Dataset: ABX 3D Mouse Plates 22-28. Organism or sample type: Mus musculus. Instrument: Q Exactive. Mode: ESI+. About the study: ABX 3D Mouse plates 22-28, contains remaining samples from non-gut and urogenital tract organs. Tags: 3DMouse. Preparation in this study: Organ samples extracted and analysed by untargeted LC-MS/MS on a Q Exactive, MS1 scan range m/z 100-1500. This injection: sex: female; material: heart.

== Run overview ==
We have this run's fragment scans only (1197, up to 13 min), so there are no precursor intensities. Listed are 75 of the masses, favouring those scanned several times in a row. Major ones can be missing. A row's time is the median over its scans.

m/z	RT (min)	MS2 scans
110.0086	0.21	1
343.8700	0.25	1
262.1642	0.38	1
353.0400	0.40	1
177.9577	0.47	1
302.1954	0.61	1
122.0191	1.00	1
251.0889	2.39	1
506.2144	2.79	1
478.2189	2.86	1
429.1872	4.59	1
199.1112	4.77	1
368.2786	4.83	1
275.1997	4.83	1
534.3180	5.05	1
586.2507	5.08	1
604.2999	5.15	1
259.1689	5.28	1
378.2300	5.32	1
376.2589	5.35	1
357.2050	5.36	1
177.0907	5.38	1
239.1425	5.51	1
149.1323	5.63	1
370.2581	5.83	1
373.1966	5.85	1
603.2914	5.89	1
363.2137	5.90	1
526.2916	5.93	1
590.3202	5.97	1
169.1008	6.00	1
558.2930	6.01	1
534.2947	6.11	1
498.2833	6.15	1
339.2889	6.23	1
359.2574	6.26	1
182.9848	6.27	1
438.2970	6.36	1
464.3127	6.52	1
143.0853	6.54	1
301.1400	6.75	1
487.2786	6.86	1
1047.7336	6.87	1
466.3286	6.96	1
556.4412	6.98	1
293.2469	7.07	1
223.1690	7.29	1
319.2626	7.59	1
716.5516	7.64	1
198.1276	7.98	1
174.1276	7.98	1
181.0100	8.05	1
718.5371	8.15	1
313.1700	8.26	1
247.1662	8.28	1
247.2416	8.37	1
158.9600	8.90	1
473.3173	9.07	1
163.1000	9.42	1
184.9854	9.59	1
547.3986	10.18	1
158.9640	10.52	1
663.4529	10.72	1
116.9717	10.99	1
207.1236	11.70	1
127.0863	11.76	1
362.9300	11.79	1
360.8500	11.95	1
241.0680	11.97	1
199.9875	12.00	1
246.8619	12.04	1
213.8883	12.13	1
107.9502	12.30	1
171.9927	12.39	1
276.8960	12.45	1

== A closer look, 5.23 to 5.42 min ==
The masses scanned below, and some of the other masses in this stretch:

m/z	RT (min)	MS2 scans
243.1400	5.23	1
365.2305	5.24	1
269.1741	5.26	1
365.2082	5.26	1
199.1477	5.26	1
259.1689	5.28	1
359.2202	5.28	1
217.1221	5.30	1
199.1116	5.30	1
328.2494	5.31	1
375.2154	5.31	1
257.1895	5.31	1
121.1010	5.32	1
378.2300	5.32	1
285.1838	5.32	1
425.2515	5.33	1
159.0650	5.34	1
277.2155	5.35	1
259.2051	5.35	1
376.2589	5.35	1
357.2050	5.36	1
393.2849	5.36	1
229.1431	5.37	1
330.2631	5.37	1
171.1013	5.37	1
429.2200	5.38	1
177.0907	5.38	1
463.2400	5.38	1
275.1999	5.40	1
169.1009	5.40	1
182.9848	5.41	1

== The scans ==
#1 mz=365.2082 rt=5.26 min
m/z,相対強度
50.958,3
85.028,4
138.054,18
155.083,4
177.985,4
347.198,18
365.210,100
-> The ion is C22H30NaO3+. This ion alone may not settle the call. Estimated probability 0.98.
Fragment ions:
  m/z 85.028 C4H5O2+
  m/z 347.198 C22H28NaO2+ loss of H2O
  m/z 365.210 precursor

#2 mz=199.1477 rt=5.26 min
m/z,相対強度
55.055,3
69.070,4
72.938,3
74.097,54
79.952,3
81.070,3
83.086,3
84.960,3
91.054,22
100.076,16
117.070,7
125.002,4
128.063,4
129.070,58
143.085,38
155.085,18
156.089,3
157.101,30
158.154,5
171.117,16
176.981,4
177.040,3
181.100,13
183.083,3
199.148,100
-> Ion formula probably C15H19+. Estimated probability 0.64.
Fragment ions:
  m/z 55.055 C4H7+
  m/z 69.070 C5H9+
  m/z 81.070 C6H9+
  m/z 83.086 C6H11+
  m/z 91.054 C7H7+
  m/z 117.070 C9H9+ loss of C6H10
  m/z 129.070 C10H9+ loss of C5H10
  m/z 143.085 C11H11+ loss of C4H8
  m/z 155.085 C12H11+ loss of C3H8
  m/z 157.101 C12H13+ loss of C3H6
  m/z 171.117 C13H15+ loss of C2H4
  m/z 199.148 precursor

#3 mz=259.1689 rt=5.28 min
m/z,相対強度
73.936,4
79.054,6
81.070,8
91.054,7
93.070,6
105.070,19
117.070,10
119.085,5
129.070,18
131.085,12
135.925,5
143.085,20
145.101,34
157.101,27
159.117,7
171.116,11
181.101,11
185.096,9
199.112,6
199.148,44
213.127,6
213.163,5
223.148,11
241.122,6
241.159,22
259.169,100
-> The ion is C17H23O2+. Estimated probability 1.00.
Fragment ions:
  m/z 79.054 C6H7+
  m/z 81.070 C6H9+
  m/z 91.054 C7H7+
  m/z 93.070 C7H9+
  m/z 105.070 C8H9+
  m/z 117.070 C9H9+
  m/z 119.085 C9H11+
  m/z 129.070 C10H9+
  m/z 131.085 C10H11+
  m/z 143.085 C11H11+
  m/z 145.101 C11H13+
  m/z 157.101 C12H13+
  m/z 159.117 C12H15+
  m/z 171.116 C13H15+ loss of C4H8O2
  m/z 181.101 C14H13+
  m/z 185.096 C13H13O+ loss of C4H10O
  m/z 199.112 C14H15O+ loss of C3H8O
  m/z 199.148 C15H19+ loss of C2H4O2
  m/z 213.127 C15H17O+ loss of C2H6O
  m/z 223.148 C17H19+ loss of 2 H2O
  m/z 241.159 C17H21O+ loss of H2O
  m/z 259.169 precursor

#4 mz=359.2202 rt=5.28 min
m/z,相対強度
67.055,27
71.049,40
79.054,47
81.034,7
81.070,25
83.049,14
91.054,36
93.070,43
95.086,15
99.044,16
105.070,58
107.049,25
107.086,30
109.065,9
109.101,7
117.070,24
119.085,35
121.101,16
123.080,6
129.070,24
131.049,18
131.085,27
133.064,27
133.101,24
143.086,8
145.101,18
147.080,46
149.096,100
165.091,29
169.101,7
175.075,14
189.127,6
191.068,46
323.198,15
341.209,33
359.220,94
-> The ion is C22H31O4+. Estimated probability 1.00.
Fragment ions:
  m/z 67.055 C5H7+
  m/z 71.049 C4H7O+
  m/z 79.054 C6H7+
  m/z 81.034 C5H5O+
  m/z 81.070 C6H9+
  m/z 83.049 C5H7O+
  m/z 91.054 C7H7+
  m/z 93.070 C7H9+
  m/z 95.086 C7H11+
  m/z 99.044 C5H7O2+
  m/z 105.070 C8H9+
  m/z 107.049 C7H7O+
  m/z 107.086 C8H11+
  m/z 109.065 C7H9O+
  m/z 109.101 C8H13+
  m/z 117.070 C9H9+
  m/z 119.085 C9H11+
  m/z 121.101 C9H13+
  m/z 123.080 C8H11O+
  m/z 129.070 C10H9+
  m/z 131.049 C9H7O+
  m/z 131.085 C10H11+
  m/z 133.064 C9H9O+
  m/z 133.101 C10H13+
  m/z 143.086 C11H11+
  m/z 145.101 C11H13+
  m/z 147.080 C10H11O+
  m/z 149.096 C10H13O+
  m/z 165.091 C10H13O2+
  m/z 169.101 C13H13+
  m/z 175.075 C11H11O2+
  m/z 189.127 C13H17O+
  m/z 341.209 C22H29O3+ loss of H2O
  m/z 359.220 precursor

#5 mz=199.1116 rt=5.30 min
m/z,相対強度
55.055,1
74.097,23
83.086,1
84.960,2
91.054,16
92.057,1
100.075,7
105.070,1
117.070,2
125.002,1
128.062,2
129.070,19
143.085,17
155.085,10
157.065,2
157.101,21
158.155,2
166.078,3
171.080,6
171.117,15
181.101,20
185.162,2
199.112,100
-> The ion is C14H15O+. Estimated probability 1.00.
Fragment ions:
  m/z 55.055 C4H7+
  m/z 83.086 C6H11+
  m/z 91.054 C7H7+
  m/z 105.070 C8H9+ loss of C6H6O
  m/z 117.070 C9H9+ loss of C5H6O
  m/z 129.070 C10H9+ loss of C4H6O
  m/z 143.085 C11H11+ loss of C3H4O
  m/z 155.085 C12H11+ loss of C2H4O
  m/z 157.065 C11H9O+ loss of C3H6
  m/z 157.101 C12H13+ loss of C2H2O
  m/z 166.078 C13H10+•
  m/z 171.080 C12H11O+ loss of C2H4
  m/z 171.117 C13H15+ loss of CO
  m/z 181.101 C14H13+ loss of H2O
  m/z 199.112 precursor

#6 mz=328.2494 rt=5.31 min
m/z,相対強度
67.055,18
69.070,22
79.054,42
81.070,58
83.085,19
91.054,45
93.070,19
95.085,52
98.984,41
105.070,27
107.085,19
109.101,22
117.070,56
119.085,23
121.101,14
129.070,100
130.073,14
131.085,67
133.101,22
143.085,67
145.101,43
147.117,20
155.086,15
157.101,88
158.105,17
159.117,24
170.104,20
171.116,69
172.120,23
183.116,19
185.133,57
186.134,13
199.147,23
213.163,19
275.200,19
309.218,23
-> Fragments with one fitting formula: 121.101 C9H13+, 119.085 C9H11+, 117.070 C9H9+, 109.101 C8H13+, 107.085 C8H11+, 105.070 C8H9+, 95.085 C7H11+, 93.070 C7H9+, 91.054 C7H7+, 83.085 C6H11+, 81.070 C6H9+, 79.054 C6H7+, 69.070 C5H9+, 67.055 C5H7+. Possible markers: 91.054 (benzyl or tropylium).

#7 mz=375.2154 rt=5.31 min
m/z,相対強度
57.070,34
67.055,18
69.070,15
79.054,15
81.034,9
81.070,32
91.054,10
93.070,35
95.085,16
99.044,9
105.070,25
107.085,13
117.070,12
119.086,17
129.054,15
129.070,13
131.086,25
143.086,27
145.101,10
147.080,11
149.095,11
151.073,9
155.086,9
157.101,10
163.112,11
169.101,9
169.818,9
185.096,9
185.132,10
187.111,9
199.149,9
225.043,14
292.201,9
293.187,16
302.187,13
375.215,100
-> Tentatively Cicaprost, CCC#CCC(C)C(O)C#CC1C(O)CC2CC(=CCOCC(=O)O)CC21 (C22H30O5, [M+H]+). Estimated probability 0.69.
Fragment ions:
  m/z 57.070 C4H9+
  m/z 67.055 C5H7+
  m/z 69.070 C5H9+
  m/z 79.054 C6H7+
  m/z 81.034 C5H5O+
  m/z 81.070 C6H9+
  m/z 91.054 C7H7+
  m/z 93.070 C7H9+
  m/z 95.085 C7H11+
  m/z 99.044 C5H7O2+
  m/z 105.070 C8H9+
  m/z 107.085 C8H11+
  m/z 117.070 C9H9+
  m/z 119.086 C9H11+
  m/z 129.054 C6H9O3+
  m/z 129.070 C10H9+
  m/z 131.086 C10H11+
  m/z 143.086 C11H11+
  m/z 145.101 C11H13+
  m/z 147.080 C10H11O+
  m/z 149.095 C10H13O+
  m/z 155.086 C12H11+
  m/z 157.101 C12H13+
  m/z 163.112 C11H15O+
  m/z 169.101 C13H13+
  m/z 185.096 C13H13O+
  m/z 185.132 C14H17+
  m/z 187.111 C13H15O+
  m/z 302.187 C19H26O3+•
  m/z 375.215 precursor
Candidates for C22H30O5 [M+H]+, with the chance of each:
  Cicaprost, CCC#CCC(C)C(O)C#CC1C(O)CC2CC(=CCOCC(=O)O)CC21: 0.69
  something else: 0.31

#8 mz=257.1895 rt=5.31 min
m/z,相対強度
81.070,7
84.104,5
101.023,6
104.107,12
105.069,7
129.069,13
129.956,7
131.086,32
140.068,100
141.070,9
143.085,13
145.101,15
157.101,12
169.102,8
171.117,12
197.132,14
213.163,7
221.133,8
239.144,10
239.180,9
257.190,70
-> Ion formula probably C18H25O+.

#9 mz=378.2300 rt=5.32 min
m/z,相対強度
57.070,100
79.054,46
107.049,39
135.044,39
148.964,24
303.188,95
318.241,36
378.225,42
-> Fragments with one fitting formula: 107.049 C7H7O+, 79.054 C6H7+, 57.070 C4H9+. Formula candidates: C21H33ClN3O+, score 0.26.

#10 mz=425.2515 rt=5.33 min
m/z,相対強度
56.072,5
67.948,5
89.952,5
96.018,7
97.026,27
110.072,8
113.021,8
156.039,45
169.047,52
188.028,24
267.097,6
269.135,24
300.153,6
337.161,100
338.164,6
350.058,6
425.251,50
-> Ion C21H38NaO7+, likely [M+Na]+ of C21H38O7; structure open. Estimated probability 0.91.
Fragment ions:
  m/z 97.026 C3H6NaO2+
  m/z 113.021 C3H6NaO3+
  m/z 169.047 C6H10NaO4+
  m/z 269.135 C12H22NaO5+
  m/z 337.161 C16H26NaO6+ loss of C5H12O
  m/z 425.251 precursor

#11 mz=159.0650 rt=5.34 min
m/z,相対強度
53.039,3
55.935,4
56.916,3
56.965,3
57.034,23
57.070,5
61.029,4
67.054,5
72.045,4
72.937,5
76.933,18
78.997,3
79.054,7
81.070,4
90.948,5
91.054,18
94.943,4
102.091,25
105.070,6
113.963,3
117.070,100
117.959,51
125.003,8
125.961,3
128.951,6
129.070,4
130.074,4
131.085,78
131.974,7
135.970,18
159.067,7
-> Ion formula probably C7H11O4+. This scan alone may not settle the call.

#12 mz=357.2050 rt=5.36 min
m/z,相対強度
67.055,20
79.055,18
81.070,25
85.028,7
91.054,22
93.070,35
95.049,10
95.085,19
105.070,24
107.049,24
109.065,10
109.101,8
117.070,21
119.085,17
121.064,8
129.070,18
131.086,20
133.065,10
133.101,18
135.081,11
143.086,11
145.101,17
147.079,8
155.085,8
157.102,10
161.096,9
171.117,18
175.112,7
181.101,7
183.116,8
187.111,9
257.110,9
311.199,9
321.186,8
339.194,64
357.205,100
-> The ion is C22H29O4+. Estimated probability 0.94.
Fragment ions:
  m/z 67.055 C5H7+
  m/z 79.055 C6H7+
  m/z 81.070 C6H9+
  m/z 85.028 C4H5O2+
  m/z 91.054 C7H7+
  m/z 93.070 C7H9+
  m/z 95.049 C6H7O+
  m/z 95.085 C7H11+
  m/z 105.070 C8H9+
  m/z 107.049 C7H7O+
  m/z 109.065 C7H9O+
  m/z 109.101 C8H13+
  m/z 117.070 C9H9+
  m/z 119.085 C9H11+
  m/z 121.064 C8H9O+
  m/z 129.070 C10H9+
  m/z 131.086 C10H11+
  m/z 133.065 C9H9O+
  m/z 133.101 C10H13+
  m/z 135.081 C9H11O+
  m/z 143.086 C11H11+
  m/z 145.101 C11H13+
  m/z 147.079 C10H11O+
  m/z 155.085 C12H11+
  m/z 157.102 C12H13+
  m/z 161.096 C11H13O+
  m/z 171.117 C13H15+
  m/z 175.112 C12H15O+
  m/z 181.101 C14H13+
  m/z 183.116 C14H15+
  m/z 187.111 C13H15O+
  m/z 311.199 C21H27O2+ loss of CH2O2
  m/z 357.205 precursor

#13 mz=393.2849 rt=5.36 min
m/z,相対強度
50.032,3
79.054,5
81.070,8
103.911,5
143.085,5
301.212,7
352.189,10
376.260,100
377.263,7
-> Tentatively CC(C)(C)C(=O)Nc1cc(NC(=O)C(C)(C)C)cc(NC(=O)C(C)(C)C)c1 (C21H33N3O3, [M+NH4]+). Estimated probability 0.61. Class: Benzene and substituted derivatives. This scan alone may not settle the call.
Fragment ions:
  m/z 79.054 C6H7+
  m/z 81.070 C6H9+
  m/z 143.085 C11H11+
  m/z 376.260 C21H34N3O3+ loss of NH3
Candidates for C21H33N3O3 [M+NH4]+, with the chance of each:
  CC(C)(C)C(=O)Nc1cc(NC(=O)C(C)(C)C)cc(NC(=O)C(C)(C)C)c1: 0.61
  N-[3,5-bis(2-methylbutanoylamino)phenyl]-2-methylbutanamide, CCC(C)C(=O)Nc1cc(NC(=O)C(C)CC)cc(NC(=O)C(C)CC)c1: 0.04
  something else: 0.35

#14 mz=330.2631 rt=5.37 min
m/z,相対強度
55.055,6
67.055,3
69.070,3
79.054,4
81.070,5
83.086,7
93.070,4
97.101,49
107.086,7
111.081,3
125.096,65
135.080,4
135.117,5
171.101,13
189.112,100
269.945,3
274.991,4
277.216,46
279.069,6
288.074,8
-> Ion C18H36NO4+, likely [M+NH4]+ of C18H32O4; structure open. Estimated probability 0.73.
Fragment ions:
  m/z 55.055 C4H7+
  m/z 81.070 C6H9+
  m/z 83.086 C6H11+
  m/z 97.101 C7H13+
  m/z 107.086 C8H11+
  m/z 125.096 C8H13O+
  m/z 135.117 C10H15+
  m/z 171.101 C9H15O3+
  m/z 189.112 C9H17O4+
  m/z 277.216 C18H29O2+ loss of 2 H2O + NH3
Candidates for C18H32O4 [M+NH4]+, with the chance of each:
  9-[(Z)-non-2-enoxy]-9-oxononanoic acid, CCCCCCC=CCOC(=O)CCCCCCCC(=O)O: 0.49
  something else: 0.51

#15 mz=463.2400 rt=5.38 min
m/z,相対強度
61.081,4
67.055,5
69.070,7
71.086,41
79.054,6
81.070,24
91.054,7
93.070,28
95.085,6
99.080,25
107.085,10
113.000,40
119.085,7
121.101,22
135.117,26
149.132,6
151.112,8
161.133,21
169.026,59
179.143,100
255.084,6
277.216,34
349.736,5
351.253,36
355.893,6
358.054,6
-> Fragments with one fitting formula: 161.133 C12H17+, 151.112 C10H15O+, 149.132 C11H17+, 135.117 C10H15+, 121.101 C9H13+, 119.085 C9H11+, 107.085 C8H11+, 99.080 C6H11O+, 95.085 C7H11+, 93.070 C7H9+, 91.054 C7H7+, 81.070 C6H9+, 79.054 C6H7+, 71.086 C5H11+, 69.070 C5H9+.

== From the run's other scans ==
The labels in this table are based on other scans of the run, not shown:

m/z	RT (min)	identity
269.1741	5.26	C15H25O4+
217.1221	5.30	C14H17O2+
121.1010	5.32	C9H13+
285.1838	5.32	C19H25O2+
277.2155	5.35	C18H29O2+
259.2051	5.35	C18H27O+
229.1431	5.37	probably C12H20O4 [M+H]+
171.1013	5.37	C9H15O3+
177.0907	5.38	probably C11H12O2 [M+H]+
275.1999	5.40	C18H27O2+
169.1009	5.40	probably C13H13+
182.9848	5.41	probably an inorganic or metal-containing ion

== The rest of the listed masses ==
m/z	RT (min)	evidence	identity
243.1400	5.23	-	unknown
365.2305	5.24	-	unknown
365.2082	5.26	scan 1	probably C22H30NaO3+
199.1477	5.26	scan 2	tentatively C15H19+
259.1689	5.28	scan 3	C17H23O2+
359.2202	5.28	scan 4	C22H31O4+
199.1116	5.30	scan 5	C14H15O+
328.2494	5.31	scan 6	unknown
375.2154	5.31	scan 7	tentatively Cicaprost, C22H30O5 [M+H]+
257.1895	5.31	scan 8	tentatively C18H25O+
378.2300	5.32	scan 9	unknown
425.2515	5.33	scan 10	probably C21H38O7 [M+Na]+
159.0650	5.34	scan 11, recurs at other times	tentatively C7H11O4+ (perhaps background, or a peak's tail)
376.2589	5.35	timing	probably [M+H]+ of the molecule that gives 393.2849 (C21H33N3O3), usually a lab contaminant
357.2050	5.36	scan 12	C22H29O4+
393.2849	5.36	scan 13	tentatively CC(C)(C)C(=O)Nc1cc(NC(=O)C(C)(C)C)cc(NC(=O)C(C)(C)C)c1, C21H33N3O3 [M+NH4]+, usually a lab contaminant
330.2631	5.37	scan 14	probably C18H32O4 [M+NH4]+
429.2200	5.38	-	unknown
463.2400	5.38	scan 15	unknown

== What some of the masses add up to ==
- At 5.36 min, 2 masses probably come from one molecule, tentatively CC(C)(C)C(=O)Nc1cc(NC(=O)C(C)(C)C)cc(NC(=O)C(C)(C)C)c1 (C21H33N3O3), usually a lab contaminant: 393.2849 [M+NH4]+ and 376.2589 [M+H]+.